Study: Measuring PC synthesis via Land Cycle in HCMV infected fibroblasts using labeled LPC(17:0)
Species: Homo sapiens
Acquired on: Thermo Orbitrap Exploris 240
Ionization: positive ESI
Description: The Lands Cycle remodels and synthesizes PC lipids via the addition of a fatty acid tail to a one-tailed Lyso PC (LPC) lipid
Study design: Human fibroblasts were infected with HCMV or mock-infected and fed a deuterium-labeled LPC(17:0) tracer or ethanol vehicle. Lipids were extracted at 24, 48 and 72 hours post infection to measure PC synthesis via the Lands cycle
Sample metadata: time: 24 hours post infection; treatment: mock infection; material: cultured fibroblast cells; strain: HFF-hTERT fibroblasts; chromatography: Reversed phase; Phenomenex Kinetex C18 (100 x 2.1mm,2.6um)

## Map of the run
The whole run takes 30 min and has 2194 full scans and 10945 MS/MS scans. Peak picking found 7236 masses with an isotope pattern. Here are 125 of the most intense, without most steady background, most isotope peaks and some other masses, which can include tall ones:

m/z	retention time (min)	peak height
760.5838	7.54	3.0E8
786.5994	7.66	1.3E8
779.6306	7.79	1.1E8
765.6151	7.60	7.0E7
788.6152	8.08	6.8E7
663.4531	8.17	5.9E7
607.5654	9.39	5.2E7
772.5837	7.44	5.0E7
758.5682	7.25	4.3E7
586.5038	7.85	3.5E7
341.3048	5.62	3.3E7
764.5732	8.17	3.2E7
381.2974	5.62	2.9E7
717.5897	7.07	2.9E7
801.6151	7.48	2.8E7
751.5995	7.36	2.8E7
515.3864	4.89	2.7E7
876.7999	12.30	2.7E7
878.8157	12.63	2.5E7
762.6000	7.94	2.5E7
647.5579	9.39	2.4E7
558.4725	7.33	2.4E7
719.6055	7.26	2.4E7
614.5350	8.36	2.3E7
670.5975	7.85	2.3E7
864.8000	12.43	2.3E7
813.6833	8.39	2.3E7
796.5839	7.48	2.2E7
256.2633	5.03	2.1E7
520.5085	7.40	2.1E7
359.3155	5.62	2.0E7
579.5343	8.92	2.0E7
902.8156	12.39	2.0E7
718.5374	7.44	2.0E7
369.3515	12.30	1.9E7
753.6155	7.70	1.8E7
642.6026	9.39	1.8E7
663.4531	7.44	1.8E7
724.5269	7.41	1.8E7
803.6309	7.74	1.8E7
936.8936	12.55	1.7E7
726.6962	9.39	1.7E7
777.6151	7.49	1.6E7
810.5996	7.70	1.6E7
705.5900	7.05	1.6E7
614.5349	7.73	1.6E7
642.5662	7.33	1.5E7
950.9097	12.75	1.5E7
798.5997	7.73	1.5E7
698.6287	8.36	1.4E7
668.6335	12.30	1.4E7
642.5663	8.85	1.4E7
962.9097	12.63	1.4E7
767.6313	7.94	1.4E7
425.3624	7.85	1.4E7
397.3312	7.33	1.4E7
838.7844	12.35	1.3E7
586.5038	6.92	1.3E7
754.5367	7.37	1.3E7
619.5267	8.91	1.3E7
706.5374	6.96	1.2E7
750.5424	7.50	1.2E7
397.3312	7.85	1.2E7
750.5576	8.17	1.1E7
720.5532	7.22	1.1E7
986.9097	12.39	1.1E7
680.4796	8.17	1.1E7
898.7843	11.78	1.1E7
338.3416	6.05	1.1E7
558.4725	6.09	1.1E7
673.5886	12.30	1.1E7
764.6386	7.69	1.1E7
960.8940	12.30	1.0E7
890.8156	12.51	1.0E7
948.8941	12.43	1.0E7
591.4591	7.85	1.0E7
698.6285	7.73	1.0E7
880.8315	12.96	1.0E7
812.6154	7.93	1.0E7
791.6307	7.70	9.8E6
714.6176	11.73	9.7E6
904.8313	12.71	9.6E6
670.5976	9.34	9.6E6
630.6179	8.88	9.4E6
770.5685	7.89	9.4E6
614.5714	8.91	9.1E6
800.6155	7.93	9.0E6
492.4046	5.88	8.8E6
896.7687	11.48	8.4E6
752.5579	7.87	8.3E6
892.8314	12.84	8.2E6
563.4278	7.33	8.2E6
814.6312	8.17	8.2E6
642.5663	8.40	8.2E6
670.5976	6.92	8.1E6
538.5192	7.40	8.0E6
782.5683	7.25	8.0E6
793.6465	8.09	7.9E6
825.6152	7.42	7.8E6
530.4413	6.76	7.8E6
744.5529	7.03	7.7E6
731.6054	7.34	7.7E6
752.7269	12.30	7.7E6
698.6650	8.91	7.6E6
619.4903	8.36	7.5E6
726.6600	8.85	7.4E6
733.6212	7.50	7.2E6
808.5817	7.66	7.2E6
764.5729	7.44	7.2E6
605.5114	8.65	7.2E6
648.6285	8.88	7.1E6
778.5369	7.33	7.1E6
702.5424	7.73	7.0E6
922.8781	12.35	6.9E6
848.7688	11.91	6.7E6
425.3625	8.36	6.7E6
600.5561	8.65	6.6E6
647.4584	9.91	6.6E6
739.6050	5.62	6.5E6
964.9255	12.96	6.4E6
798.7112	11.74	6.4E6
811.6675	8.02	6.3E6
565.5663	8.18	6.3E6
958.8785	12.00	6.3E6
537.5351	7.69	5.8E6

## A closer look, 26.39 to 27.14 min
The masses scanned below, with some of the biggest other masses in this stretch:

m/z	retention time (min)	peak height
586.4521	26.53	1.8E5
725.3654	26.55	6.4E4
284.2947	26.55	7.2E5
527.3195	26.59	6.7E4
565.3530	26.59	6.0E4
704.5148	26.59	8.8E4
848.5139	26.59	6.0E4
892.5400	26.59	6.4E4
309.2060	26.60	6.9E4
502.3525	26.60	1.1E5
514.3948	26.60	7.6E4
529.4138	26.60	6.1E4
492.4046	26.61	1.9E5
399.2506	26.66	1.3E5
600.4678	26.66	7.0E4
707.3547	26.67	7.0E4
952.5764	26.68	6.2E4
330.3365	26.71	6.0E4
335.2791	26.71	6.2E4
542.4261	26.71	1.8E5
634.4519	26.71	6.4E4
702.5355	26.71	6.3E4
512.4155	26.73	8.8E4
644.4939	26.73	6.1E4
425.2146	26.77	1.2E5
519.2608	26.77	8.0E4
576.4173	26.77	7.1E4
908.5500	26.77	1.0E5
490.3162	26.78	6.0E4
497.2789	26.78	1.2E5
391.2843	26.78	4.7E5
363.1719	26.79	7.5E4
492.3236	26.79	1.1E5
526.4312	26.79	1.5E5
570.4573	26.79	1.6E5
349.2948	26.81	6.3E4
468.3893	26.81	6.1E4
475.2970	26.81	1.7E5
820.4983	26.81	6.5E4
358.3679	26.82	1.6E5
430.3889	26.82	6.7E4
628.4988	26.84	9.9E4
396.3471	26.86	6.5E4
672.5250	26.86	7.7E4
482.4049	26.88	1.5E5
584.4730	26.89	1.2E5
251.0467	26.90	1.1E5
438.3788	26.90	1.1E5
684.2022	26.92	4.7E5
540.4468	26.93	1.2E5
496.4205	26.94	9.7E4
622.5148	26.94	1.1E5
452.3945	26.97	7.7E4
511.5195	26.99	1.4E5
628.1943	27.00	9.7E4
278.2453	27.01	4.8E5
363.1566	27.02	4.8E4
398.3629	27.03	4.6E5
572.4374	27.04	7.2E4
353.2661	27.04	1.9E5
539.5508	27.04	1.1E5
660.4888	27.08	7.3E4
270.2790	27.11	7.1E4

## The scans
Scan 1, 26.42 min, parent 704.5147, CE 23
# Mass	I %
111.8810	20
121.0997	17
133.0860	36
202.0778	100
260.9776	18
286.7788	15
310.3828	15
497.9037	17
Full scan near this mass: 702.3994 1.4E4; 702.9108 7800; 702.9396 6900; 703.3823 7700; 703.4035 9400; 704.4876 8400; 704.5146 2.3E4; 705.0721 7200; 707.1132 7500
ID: Best ion formula, uncertain: C34H74NO13+. This scan alone may not settle the call.
Peak formulas, by exact mass:
  133.0860: C6H13O3+
  202.0778: C16H10+•

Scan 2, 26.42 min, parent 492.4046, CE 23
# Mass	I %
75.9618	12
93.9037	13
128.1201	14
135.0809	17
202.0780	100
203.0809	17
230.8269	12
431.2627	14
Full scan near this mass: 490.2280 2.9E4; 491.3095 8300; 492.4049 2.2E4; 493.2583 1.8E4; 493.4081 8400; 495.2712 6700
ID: Best ion formula, uncertain: C30H54NO4+. This scan alone may not settle the call.

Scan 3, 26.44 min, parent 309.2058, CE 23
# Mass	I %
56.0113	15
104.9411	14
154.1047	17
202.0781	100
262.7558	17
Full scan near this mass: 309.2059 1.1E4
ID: Best ion formula, uncertain: C18H29O4+. Much of the strong signal is not assigned to this ion.

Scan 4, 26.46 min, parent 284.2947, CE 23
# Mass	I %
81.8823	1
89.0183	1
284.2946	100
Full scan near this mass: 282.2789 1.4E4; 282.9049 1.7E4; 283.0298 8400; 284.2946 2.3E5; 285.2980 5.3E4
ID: Best ion formula, uncertain: C18H38NO+. This scan alone may not settle the call.

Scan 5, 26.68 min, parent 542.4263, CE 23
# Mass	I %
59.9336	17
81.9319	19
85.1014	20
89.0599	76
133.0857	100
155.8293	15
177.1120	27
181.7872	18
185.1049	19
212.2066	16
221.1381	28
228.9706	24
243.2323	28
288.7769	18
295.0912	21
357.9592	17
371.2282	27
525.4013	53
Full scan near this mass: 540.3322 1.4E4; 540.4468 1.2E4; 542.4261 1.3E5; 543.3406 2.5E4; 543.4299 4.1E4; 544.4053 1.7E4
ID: Ion C27H60NO9+, likely [M+NH4]+ of C27H56O9; structure open. Class: Organooxygen compounds.
Peak formulas, by exact mass:
  85.1014: C6H13+
  89.0599: C4H9O2+
  133.0857: C6H13O3+
  177.1120: C8H17O4+
  221.1381: C10H21O5+
  243.2323: C15H31O2+
  371.2282: C16H35O9+
Chance of each structure for C27H56O9 [M+NH4]+:
  CCCCCCCCCCCOCCOCCOCCOCCOCCOCCOCCOCCO (0.29)
  not listed (0.71)

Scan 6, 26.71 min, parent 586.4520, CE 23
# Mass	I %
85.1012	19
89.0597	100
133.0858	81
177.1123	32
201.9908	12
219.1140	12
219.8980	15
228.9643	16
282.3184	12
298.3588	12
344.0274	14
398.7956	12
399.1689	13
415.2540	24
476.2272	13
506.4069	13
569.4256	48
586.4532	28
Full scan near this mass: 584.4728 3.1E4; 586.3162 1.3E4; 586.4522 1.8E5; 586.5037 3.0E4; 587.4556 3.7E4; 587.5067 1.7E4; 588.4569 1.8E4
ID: Ion C29H64NO10+, likely [M+NH4]+ of C29H60O10; structure open. Class: Organooxygen compounds.
Peak formulas, by exact mass:
  85.1012: C6H13+
  89.0597: C4H9O2+
  133.0858: C6H13O3+
  177.1123: C8H17O4+
  415.2540: C18H39O10+
  569.4256: C29H61O10+ (NH3 lost)
  586.4532: C29H64NO10+ precursor
Chance of each structure for C29H60O10 [M+NH4]+:
  CCCCCCCCCCCOCCOCCOCCOCCOCCOCCOCCOCCOCCO (0.52)
  not listed (0.48)

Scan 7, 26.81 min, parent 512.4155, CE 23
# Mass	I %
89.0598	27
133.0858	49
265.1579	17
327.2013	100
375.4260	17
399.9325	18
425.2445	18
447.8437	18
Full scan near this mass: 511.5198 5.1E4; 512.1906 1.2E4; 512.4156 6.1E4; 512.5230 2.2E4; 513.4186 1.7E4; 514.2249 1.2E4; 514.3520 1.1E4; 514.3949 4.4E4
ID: Ion C26H58NO8+, likely [M+NH4]+ of C26H54O8; structure open. Class: Organooxygen compounds.
Peak formulas, by exact mass:
  89.0598: C4H9O2+
  133.0858: C6H13O3+
  327.2013: C14H31O8+
Chance of each structure for C26H54O8 [M+NH4]+:
  Dodecylheptaglycol, CCCCCCCCCCCCOCCOCCOCCOCCOCCOCCOCCO (0.15)
  CCCCCCCCCCC(C)OCCOCCOCCOCCOCCOCCOCCO (in silico) (0.04)
  not listed (0.81)

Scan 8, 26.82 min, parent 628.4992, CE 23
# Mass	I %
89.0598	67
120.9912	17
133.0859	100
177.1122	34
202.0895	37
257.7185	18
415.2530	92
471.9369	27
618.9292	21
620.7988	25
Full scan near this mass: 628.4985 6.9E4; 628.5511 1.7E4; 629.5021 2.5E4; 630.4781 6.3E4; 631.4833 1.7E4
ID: Ion C32H70NO10+, likely [M+NH4]+ of C32H66O10; structure open.
Peak formulas, by exact mass:
  89.0598: C4H9O2+
  133.0859: C6H13O3+
  177.1122: C8H17O4+
  415.2530: C18H39O10+
Chance of each structure for C32H66O10 [M+NH4]+:
  CCCCCCCCCCCCCCOCCOCCOCCOCCOCCOCCOCCOCCOCCO (0.28)
  CCCCCCCCCCCCC(C)OCCOCCOCCOCCOCCOCCOCCOCCOCCO (in silico) (0.07)
  not listed (0.65)

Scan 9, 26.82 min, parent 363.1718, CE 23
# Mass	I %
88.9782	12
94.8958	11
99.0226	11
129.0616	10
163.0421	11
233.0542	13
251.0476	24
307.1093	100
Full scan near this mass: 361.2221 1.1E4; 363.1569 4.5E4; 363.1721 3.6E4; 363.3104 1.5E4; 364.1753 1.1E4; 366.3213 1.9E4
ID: Best ion formula, uncertain: C20H28O4P+. The spectrum may be mixed.
Peak formulas, by exact mass:
  251.0476: C12H12O4P+
  307.1093: C16H20O4P+ (C4H8 lost)
Chance of each structure for C20H27O4P [M+H]+:
  bis(4-tert-butylphenyl) hydrogen phosphate, CC(C)(C)c1ccc(OP(=O)(O)Oc2ccc(C(C)(C)C)cc2)cc1 (0.20)
  2-Ethylhexyl diphenyl phosphate, CCCCC(CC)COP(=O)(Oc1ccccc1)Oc1ccccc1 (0.05)
  (2,3-ditert-butylphenyl) phenyl hydrogen phosphate, CC(C)(C)c1cccc(OP(=O)(O)Oc2ccccc2)c1C(C)(C)C (0.04)
  not listed (0.71)

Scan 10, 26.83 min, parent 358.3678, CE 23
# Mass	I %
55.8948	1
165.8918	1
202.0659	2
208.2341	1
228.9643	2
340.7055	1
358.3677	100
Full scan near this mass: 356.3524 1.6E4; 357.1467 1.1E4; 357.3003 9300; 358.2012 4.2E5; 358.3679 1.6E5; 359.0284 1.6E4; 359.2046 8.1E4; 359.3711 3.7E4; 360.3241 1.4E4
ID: Best ion formula, uncertain: C22H48NO2+. The spectrum may be mixed.

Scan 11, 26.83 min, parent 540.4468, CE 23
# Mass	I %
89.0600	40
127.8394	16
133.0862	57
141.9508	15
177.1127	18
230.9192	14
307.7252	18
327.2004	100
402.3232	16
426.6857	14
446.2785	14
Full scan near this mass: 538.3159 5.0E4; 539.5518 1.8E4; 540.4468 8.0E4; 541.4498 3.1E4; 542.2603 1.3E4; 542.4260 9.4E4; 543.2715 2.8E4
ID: [M+NH4]+ of C28H58O8; a weak lead is CCCCCCCCCCCCCCOCCOCCOCCOCCOCCOCCOCCO or something close to it. Class: Organooxygen compounds.
Peak formulas, by exact mass:
  327.2004: C14H31O8+
Chance of each structure for C28H58O8 [M+NH4]+:
  CCCCCCCCCCCCCCOCCOCCOCCOCCOCCOCCOCCO (0.45)
  not listed (0.55)

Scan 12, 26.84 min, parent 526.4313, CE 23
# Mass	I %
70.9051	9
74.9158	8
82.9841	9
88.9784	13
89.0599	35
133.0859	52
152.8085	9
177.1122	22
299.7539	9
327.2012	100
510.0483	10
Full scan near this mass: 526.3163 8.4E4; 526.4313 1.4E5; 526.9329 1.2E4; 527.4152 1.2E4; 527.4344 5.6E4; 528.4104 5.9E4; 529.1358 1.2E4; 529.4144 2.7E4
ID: Ion C27H60NO8+, likely [M+NH4]+ of C27H56O8; structure open. Class: Organooxygen compounds.
Peak formulas, by exact mass:
  327.2012: C14H31O8+
Chance of each structure for C27H56O8 [M+NH4]+:
  CCCCCCCCCCCCCOCCOCCOCCOCCOCCOCCOCCO (0.19)
  CCCCCCCCCCCC(C)OCCOCCOCCOCCOCCOCCOCCO (in silico) (0.10)
  not listed (0.71)

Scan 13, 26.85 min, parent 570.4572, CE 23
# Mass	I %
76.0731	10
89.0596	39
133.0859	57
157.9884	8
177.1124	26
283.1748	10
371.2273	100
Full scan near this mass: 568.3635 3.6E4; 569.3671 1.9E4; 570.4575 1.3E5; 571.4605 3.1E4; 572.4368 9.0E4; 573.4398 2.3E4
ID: Ion C29H64NO9+, likely [M+NH4]+ of C29H60O9; structure open.
Peak formulas, by exact mass:
  89.0596: C4H9O2+
  133.0859: C6H13O3+
  177.1124: C8H17O4+
  283.1748: C12H27O7+
  371.2273: C16H35O9+
Chance of each structure for C29H60O9 [M+NH4]+:
  CCCCCCCCCCCC(C)OCCOCCOCCOCCOCCOCCOCCOCCO (0.23)
  CCCCCCCCCCCCCOCCOCCOCCOCCOCCOCCOCCOCCO (0.06)
  CCCCCCC(CCCCCC)OCCOCCOCCOCCOCCOCCOCCOCCO (in silico) (0.03)
  not listed (0.68)

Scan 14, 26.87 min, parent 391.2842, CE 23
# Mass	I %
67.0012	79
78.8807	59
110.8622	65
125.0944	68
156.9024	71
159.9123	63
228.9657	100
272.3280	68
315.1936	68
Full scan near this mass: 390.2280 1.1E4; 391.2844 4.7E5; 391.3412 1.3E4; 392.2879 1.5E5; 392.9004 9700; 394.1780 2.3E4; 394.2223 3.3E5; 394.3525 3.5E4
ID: Best ion formula, uncertain: C24H39O4+. This scan alone may not settle the call. Much of the strong signal is not assigned to this ion.

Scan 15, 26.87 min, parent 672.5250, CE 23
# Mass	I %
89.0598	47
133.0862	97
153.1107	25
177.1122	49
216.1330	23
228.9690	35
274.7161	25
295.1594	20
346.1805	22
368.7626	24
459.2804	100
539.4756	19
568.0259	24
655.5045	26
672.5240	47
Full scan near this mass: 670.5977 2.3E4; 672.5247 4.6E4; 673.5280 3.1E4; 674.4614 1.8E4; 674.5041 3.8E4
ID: Best ion formula, uncertain: C34H74NO11+.
Peak formulas, by exact mass:
  89.0598: C4H9O2+
  133.0862: C6H13O3+
  177.1122: C8H17O4+
  459.2804: C20H43O11+
  672.5240: C34H74NO11+ precursor
Chance of each structure for C34H70O11 [M+NH4]+:
  CCCCCCCCCCCCCCOCCOCCOCCOCCOCCOCCOCCOCCOCCOCCO (0.14)
  not listed (0.86)

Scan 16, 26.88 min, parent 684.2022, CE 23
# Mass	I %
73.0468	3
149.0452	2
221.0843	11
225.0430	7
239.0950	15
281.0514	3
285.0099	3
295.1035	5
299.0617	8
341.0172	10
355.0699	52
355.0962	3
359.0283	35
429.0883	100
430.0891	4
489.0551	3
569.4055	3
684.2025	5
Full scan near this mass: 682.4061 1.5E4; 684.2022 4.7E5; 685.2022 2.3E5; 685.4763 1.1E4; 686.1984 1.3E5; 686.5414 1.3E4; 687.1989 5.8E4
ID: Likely siloxane background ion.

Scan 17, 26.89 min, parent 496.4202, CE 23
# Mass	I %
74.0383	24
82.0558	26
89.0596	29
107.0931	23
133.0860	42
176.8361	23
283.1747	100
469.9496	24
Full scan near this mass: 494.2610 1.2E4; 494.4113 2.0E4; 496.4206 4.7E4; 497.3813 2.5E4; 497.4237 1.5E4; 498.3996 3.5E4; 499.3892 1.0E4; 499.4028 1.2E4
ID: Ion C26H58NO7+, likely [M+NH4]+ of C26H54O7; structure open.
Peak formulas, by exact mass:
  283.1747: C12H27O7+
Chance of each structure for C26H54O7 [M+NH4]+:
  3,6,9,12,15,18-Hexaoxadotriacontan-1-ol, CCCCCCCCCCCCCCOCCOCCOCCOCCOCCOCCO (0.46)
  CCCCCCCOCCOCCOCCOCCOCCOCCOCCCCCCC (0.03)
  CCCCCCCCCCOCCOCCOCCOCCOCCOCCOCCCC (0.03)
  not listed (0.48)

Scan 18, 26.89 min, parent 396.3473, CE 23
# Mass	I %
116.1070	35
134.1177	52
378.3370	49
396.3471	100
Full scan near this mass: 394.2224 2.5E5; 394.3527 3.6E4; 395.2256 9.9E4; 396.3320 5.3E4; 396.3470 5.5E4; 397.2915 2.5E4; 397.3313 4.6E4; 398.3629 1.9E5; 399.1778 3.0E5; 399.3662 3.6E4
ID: The ion is C24H46NO3+. Class: Fatty Acyls.
Peak formulas, by exact mass:
  116.1070: C6H14NO+
  134.1177: C6H16NO2+
  378.3370: C24H44NO2+ (H2O lost)
  396.3471: C24H46NO3+ precursor

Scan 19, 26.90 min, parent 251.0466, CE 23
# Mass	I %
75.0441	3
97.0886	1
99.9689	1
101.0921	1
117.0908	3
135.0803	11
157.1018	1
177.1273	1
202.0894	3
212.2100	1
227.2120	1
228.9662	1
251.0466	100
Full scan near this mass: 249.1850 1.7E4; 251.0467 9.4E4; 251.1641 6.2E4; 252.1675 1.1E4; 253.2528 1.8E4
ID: No confident formula. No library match.

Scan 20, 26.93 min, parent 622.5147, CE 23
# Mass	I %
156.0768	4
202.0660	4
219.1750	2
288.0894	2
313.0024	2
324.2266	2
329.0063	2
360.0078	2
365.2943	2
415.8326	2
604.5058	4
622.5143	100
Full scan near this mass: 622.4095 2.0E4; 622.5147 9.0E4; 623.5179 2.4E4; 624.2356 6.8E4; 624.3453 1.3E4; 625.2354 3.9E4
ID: Likely inorganic or metal-containing ion. This scan alone may not settle the call.

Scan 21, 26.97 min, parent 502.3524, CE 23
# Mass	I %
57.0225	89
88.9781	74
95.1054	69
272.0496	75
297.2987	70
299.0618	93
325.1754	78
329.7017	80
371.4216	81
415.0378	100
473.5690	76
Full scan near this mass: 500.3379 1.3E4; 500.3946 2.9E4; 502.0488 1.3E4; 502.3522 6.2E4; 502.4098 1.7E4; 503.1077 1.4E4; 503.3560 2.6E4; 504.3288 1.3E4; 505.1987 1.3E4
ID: Likely siloxane background ion. This scan alone may not settle the call.

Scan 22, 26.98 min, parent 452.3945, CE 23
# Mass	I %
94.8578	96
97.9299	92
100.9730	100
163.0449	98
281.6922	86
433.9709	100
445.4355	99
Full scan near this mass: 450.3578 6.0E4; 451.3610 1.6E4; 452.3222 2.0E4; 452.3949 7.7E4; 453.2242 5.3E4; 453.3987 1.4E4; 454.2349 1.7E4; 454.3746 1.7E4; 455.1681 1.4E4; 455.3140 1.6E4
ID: Best ion formula, uncertain: C24H54NO6+. This scan alone may not settle the call. Much of the strong signal is not assigned to this ion.

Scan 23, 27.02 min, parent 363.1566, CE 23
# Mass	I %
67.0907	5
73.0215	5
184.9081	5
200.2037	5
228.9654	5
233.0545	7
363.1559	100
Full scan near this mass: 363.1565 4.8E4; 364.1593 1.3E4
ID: Best ion formula, uncertain: C21H24NaO4+. This ion alone may not settle the call.

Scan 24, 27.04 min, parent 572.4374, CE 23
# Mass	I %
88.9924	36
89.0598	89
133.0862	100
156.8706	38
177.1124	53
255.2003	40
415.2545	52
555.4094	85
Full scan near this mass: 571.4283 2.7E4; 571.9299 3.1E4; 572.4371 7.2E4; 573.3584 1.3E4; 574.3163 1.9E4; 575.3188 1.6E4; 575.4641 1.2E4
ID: [M+NH4]+ of C28H58O10; a weak lead is CCCCCCCCCCOCCOCCOCCOCCOCCOCCOCCOCCOCCO or something close to it. Class: Organooxygen compounds.
Peak formulas, by exact mass:
  89.0598: C4H9O2+
  133.0862: C6H13O3+
  177.1124: C8H17O4+
  415.2545: C18H39O10+
  555.4094: C28H59O10+ (NH3 lost)

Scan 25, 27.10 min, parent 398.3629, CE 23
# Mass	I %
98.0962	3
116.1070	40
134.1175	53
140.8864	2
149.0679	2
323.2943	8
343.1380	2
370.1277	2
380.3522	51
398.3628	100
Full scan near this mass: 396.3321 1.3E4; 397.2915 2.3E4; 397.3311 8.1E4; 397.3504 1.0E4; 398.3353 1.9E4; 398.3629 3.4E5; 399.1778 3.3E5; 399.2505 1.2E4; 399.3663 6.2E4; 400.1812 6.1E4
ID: Tentatively the lipid FA 18:1 amide of diisopropanolamine (C24H47NO3, [M+H]+).
Peak formulas, by exact mass:
  98.0962: C6H12N+
  116.1070: C6H14NO+
  134.1175: C6H16NO2+
  323.2943: C21H39O2+ (C3H9NO lost)
  380.3522: C24H46NO2+ (H2O lost)
  398.3628: C24H48NO3+ precursor

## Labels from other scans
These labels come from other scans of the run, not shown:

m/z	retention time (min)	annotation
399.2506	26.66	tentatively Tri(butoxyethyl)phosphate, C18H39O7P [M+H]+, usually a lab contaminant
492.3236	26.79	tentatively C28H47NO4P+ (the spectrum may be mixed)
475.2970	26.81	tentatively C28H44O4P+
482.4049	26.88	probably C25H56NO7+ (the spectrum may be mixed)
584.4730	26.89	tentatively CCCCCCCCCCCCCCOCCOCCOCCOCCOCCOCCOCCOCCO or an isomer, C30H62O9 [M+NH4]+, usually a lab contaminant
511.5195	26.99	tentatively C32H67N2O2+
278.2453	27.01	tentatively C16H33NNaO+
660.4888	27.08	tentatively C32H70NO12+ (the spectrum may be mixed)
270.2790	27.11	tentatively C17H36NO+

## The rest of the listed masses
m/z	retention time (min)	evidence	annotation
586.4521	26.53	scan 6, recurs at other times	probably C29H60O10 [M+NH4]+ (perhaps background, or a peak's tail)
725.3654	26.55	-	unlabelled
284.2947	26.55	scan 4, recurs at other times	tentatively C18H38NO+ (perhaps background, or a peak's tail)
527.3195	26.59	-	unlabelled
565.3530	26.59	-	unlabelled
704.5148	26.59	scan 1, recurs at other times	tentatively C34H74NO13+ (perhaps background, or a peak's tail)
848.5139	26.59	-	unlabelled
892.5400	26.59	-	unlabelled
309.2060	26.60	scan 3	tentatively C18H29O4+ (the spectrum may be mixed)
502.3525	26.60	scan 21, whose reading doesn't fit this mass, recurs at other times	unlabelled (perhaps background, or a peak's tail)
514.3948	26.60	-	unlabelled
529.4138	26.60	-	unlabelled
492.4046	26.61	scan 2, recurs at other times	tentatively C30H54NO4+ (perhaps background, or a peak's tail)
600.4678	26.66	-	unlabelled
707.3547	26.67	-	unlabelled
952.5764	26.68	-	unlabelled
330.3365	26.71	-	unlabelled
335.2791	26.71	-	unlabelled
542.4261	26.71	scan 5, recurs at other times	probably C27H56O9 [M+NH4]+ (perhaps background, or a peak's tail)
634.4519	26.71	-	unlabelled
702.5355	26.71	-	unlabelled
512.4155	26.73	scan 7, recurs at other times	probably C26H54O8 [M+NH4]+ (perhaps background, or a peak's tail)
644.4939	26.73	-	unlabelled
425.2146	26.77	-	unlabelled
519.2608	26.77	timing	probably [M+2Na-H]+ of the molecule that gives 475.2970 (tentatively C28H43O4P)
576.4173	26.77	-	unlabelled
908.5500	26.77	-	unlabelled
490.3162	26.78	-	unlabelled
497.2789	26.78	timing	probably [M+Na]+ of the molecule that gives 475.2970 (tentatively C28H43O4P)
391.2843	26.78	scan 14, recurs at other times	tentatively C24H39O4+ (the spectrum may be mixed) (perhaps background, or a peak's tail)
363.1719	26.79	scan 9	tentatively C20H28O4P+ (the spectrum may be mixed)
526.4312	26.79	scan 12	probably C27H56O8 [M+NH4]+
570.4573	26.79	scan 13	probably C29H60O9 [M+NH4]+
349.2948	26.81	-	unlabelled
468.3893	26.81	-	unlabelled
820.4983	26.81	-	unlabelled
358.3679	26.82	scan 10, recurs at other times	tentatively C22H48NO2+ (the spectrum may be mixed) (perhaps background, or a peak's tail)
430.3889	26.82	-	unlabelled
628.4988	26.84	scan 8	probably C32H66O10 [M+NH4]+
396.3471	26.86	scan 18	C24H46NO3+
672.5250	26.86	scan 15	tentatively C34H74NO11+
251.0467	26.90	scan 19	unlabelled
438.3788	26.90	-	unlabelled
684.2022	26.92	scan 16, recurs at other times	probably a siloxane background ion (perhaps background, or a peak's tail)
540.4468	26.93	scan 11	tentatively CCCCCCCCCCCCCCOCCOCCOCCOCCOCCOCCOCCO or an isomer, C28H58O8 [M+NH4]+, usually a lab contaminant
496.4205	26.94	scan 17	probably C26H54O7 [M+NH4]+
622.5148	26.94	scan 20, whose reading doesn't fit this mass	unlabelled
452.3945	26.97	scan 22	tentatively C24H54NO6+ (the spectrum may be mixed)
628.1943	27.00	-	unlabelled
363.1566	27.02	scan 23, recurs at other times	tentatively C21H24NaO4+ (perhaps background, or a peak's tail)
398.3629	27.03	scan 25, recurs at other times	tentatively FA 18:1 amide of diisopropanolamine, C24H47NO3 [M+H]+, usually a lab contaminant (perhaps background, or a peak's tail)
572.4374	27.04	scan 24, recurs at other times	tentatively CCCCCCCCCCOCCOCCOCCOCCOCCOCCOCCOCCOCCO or an isomer, C28H58O10 [M+NH4]+, usually a lab contaminant (perhaps background, or a peak's tail)
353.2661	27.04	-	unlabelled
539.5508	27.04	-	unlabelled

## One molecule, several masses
- At 26.81 min, 3 masses probably come from one molecule, C28H43O4P: 475.2970 [M+H]+, 497.2789 [M+Na]+ and 519.2608 [M+2Na-H]+.